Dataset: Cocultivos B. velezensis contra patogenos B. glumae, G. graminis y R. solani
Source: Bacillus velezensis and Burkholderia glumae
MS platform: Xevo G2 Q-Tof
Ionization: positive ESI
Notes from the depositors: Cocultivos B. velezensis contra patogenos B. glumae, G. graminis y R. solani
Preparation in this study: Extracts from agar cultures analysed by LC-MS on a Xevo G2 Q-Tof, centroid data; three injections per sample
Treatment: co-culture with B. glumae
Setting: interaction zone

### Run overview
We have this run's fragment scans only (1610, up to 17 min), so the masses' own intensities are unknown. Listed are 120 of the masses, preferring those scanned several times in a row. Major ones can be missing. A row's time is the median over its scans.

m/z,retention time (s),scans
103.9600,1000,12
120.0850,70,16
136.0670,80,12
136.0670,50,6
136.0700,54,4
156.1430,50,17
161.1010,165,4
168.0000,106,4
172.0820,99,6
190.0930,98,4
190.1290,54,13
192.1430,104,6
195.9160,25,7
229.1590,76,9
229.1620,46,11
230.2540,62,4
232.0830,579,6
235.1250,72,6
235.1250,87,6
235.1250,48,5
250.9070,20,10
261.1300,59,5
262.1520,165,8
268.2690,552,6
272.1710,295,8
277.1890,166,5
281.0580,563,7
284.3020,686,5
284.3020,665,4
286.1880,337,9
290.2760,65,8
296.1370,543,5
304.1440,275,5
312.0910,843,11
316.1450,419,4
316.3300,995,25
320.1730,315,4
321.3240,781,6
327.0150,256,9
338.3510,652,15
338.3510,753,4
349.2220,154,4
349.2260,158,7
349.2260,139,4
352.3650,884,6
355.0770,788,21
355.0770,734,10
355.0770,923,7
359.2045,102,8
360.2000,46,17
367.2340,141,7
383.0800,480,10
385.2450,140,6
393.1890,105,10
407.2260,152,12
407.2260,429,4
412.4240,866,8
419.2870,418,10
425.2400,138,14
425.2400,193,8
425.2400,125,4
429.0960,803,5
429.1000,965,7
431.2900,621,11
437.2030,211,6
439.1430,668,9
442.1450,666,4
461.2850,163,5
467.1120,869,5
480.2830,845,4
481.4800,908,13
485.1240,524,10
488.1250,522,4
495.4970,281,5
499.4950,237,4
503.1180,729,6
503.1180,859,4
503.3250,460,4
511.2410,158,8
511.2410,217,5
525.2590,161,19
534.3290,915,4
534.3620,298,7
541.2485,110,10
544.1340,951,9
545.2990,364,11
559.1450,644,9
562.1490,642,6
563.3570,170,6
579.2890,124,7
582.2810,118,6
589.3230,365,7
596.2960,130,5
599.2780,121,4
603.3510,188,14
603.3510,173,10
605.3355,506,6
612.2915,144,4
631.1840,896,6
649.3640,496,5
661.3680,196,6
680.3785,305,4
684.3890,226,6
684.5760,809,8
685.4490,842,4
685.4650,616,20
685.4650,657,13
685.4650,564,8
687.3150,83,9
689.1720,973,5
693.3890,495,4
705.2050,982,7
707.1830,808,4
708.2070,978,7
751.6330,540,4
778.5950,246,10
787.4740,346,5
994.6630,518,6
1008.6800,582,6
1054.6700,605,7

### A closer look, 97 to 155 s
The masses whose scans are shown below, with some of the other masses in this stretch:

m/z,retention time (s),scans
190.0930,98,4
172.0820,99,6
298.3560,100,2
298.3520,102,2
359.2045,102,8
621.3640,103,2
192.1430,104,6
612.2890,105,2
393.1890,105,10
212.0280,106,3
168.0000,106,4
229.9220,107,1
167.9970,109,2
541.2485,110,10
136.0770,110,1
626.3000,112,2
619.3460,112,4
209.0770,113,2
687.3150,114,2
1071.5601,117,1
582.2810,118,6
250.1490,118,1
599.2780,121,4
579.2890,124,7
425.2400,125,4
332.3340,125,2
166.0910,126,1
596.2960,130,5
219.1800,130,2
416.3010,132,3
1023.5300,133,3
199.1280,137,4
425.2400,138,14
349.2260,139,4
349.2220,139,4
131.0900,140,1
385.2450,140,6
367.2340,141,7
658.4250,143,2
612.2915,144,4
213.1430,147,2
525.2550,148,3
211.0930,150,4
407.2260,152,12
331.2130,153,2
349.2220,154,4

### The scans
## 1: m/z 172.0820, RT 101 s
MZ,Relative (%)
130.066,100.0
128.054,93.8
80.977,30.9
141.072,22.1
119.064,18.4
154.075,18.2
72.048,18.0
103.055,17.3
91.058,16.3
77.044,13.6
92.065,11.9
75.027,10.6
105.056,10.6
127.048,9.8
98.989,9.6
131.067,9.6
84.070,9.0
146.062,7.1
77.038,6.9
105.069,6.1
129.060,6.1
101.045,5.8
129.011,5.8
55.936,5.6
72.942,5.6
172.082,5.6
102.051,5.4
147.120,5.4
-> Small ions: 105.056 C4H9O3+. Formula: undetermined. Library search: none.

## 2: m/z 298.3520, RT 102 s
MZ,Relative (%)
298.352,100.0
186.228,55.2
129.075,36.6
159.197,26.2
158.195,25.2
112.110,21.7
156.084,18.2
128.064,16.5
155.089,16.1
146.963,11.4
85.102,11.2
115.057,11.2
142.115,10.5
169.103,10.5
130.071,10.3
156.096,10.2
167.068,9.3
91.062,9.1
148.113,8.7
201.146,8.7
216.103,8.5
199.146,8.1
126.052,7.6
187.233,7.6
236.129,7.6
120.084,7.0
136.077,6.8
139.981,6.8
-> Small ions: 85.102 C6H13+. Formula: undetermined. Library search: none.

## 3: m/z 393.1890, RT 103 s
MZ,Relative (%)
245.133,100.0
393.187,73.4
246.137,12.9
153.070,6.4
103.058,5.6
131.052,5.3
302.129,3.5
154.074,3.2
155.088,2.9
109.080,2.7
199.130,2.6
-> Ranked ion formulas (unconfirmed): C20H29N2O4S+, score 0.08. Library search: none.

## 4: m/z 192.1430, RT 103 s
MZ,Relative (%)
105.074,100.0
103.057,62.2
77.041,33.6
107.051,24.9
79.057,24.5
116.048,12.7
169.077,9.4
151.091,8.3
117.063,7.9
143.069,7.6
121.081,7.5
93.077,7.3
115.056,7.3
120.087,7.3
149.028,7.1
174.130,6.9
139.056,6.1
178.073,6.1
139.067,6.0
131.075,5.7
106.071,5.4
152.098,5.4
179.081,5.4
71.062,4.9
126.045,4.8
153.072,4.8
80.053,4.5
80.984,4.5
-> Tentative composition C9H22NOS+.

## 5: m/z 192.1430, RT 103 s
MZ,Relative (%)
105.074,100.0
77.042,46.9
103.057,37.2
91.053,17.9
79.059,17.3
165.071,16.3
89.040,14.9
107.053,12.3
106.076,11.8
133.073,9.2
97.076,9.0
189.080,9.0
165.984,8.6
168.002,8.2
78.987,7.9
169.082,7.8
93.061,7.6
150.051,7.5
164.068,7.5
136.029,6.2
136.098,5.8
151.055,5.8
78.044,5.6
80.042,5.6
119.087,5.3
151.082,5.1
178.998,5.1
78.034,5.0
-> Tentative composition C9H22NOS+. Estimated probability 0.58.
Annotated peaks:
- 77.042 = C3H9S+
- 105.074 = C5H13S+ (loss of C4H9NO)
- 107.053 = C4H11OS+ (loss of C5H11N)

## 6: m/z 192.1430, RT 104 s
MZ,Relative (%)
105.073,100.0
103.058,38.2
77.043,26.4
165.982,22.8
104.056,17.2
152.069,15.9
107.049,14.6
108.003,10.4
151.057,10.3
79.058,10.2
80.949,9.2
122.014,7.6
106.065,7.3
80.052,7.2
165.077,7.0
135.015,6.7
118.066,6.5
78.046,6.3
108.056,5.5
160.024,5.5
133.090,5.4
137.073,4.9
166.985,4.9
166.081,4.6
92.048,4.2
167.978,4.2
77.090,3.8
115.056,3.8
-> Tentative composition C9H22NOS+. Estimated probability 0.58.
Annotated peaks:
- 77.043 = C3H9S+
- 103.058 = C5H11S+ (loss of C4H11NO)
- 105.073 = C5H13S+ (loss of C4H9NO)

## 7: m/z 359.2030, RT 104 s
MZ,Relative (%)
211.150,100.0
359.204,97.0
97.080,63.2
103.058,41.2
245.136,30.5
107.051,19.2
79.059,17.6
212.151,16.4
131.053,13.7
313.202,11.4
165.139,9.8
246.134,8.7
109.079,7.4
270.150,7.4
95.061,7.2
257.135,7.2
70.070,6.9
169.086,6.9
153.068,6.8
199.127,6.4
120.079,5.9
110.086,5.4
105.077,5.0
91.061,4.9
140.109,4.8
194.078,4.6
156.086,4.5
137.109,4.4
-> Small ions: 95.061 C5H7N2+. Formula: undetermined. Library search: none.

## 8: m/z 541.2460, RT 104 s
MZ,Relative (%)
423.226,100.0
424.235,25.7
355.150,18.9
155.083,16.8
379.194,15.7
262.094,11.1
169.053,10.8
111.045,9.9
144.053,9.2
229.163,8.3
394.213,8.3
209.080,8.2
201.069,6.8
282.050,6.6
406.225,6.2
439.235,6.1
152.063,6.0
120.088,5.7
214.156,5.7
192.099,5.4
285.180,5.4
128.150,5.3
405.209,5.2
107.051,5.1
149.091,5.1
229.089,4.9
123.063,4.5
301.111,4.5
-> Small ions: 155.083 C7H11N2O2+, 111.045 C6H7O2+. Formula: undetermined. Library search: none.

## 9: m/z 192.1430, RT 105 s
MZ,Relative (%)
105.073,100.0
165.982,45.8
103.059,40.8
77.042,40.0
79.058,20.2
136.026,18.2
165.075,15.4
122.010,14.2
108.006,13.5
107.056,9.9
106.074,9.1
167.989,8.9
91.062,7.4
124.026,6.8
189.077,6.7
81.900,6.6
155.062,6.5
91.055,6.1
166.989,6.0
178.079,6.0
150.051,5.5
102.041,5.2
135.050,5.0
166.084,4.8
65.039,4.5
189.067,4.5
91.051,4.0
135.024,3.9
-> Formula: undetermined. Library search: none.

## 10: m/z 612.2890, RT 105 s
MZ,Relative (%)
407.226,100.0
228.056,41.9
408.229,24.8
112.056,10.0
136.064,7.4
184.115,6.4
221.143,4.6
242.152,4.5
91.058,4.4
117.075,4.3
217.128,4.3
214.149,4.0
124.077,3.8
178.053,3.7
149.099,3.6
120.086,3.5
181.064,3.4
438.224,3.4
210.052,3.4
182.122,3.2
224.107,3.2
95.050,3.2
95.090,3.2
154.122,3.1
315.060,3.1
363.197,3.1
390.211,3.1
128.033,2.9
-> Ranked ion formulas (unconfirmed): C34H41F3N3O2S+, score 0.19. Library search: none.

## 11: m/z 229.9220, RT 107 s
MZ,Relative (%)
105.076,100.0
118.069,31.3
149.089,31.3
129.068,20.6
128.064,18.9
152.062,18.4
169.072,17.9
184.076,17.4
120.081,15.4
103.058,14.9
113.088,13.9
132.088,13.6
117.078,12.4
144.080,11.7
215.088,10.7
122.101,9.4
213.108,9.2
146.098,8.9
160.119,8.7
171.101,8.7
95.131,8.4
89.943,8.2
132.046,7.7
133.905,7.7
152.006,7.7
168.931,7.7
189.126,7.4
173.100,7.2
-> Formula: undetermined. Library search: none.

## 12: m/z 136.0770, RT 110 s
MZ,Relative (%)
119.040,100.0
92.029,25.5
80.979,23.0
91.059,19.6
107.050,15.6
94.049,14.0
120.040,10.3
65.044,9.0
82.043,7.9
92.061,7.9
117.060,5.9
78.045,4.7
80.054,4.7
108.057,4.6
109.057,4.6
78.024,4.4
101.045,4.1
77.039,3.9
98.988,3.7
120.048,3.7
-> The ion is C8H10NO+. Much of the strong signal is not assigned to this ion.

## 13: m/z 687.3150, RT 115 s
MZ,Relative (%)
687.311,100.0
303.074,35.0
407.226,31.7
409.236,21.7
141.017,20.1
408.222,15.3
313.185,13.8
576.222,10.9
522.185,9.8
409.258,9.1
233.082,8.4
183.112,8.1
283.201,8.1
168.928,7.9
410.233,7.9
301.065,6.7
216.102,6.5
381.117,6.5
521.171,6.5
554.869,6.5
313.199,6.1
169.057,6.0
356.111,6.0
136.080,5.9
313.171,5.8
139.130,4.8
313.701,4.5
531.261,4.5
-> Ranked ion formulas (unconfirmed): C33H48N2NaO12+, score 0.11. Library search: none.

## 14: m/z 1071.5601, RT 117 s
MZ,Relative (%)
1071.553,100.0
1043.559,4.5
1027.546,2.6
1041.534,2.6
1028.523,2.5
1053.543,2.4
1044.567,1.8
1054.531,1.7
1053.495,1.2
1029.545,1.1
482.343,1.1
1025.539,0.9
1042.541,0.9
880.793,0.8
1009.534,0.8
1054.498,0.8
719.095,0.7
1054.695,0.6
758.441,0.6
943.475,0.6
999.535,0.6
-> Neutral losses: NH3 to 1054.531, C2H2O to 1029.545. Formula: undetermined. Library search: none.

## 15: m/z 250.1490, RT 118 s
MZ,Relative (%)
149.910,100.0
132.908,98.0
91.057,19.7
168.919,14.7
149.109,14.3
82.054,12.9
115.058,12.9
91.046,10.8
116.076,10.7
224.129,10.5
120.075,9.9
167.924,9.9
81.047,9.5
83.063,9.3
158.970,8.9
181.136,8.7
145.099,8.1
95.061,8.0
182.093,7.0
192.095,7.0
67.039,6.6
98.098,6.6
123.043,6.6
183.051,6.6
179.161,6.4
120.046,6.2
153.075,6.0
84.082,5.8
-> Small ions: 84.082 C5H10N+. Formula: undetermined. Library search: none.

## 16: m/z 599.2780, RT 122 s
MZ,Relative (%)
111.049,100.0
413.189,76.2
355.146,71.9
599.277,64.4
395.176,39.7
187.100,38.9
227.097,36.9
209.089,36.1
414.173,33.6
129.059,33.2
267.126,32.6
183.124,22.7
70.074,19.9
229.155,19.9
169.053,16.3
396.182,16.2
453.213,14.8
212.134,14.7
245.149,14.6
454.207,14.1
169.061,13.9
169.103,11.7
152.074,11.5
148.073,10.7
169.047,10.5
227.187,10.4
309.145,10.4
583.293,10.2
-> Small ions: 169.103 C13H13+, 169.061 C7H9N2O3+. Formula: undetermined. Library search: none.

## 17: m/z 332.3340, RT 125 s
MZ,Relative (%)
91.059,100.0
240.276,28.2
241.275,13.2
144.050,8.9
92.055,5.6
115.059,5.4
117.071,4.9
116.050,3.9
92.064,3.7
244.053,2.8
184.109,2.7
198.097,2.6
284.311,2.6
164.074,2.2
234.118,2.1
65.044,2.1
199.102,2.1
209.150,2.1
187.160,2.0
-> The ion is C23H42N+. A better scan would help confirm this. Much of the strong signal is not assigned to this ion.

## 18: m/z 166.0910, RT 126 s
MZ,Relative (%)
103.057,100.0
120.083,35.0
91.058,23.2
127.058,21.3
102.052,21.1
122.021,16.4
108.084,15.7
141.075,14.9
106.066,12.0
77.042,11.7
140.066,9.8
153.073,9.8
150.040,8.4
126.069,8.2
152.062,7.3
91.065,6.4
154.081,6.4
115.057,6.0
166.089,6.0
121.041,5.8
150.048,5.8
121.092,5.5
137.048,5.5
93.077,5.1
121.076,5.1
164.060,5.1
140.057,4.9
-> Neutral losses: C2H5NO2 to 91.058. Formula: undetermined. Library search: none.

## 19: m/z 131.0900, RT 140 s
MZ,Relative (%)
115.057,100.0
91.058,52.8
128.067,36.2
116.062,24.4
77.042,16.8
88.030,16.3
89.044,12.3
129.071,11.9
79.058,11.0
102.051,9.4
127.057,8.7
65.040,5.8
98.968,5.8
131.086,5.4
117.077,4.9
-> Tentative composition C7H15S+.

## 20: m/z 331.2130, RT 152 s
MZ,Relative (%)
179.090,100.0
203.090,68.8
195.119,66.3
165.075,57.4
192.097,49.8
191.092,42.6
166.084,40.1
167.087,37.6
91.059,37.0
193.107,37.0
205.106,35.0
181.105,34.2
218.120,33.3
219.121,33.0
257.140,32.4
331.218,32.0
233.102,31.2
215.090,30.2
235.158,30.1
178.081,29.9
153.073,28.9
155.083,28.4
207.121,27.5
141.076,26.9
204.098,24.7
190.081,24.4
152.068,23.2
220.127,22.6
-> Small ions: 155.083 C7H11N2O2+. Formula: undetermined. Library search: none.

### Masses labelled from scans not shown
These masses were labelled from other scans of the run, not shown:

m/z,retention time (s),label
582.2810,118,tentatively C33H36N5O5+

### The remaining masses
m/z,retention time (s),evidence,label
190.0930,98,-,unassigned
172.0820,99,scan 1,unassigned
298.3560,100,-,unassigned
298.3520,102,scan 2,unassigned
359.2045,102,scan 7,unassigned
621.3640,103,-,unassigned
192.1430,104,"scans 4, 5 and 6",tentatively C9H22NOS+
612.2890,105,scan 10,unassigned
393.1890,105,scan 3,unassigned
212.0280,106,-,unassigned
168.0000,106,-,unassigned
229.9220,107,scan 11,unassigned
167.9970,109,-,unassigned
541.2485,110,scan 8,unassigned
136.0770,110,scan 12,probably C8H10NO+ (the spectrum may be mixed)
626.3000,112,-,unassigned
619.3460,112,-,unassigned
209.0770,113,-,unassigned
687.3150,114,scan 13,unassigned
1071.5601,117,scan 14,unassigned
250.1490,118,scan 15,unassigned
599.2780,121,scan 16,unassigned
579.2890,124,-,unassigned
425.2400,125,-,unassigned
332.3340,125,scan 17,probably C23H42N+ (the spectrum may be mixed)
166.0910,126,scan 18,unassigned
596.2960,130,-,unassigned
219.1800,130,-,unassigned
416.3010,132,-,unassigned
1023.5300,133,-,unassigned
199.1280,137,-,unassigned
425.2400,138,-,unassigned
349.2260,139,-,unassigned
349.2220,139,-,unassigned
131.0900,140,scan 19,tentatively C7H15S+
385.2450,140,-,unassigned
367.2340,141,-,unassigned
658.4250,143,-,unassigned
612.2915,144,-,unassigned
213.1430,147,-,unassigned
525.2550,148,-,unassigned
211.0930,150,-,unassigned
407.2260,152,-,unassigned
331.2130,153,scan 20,unassigned
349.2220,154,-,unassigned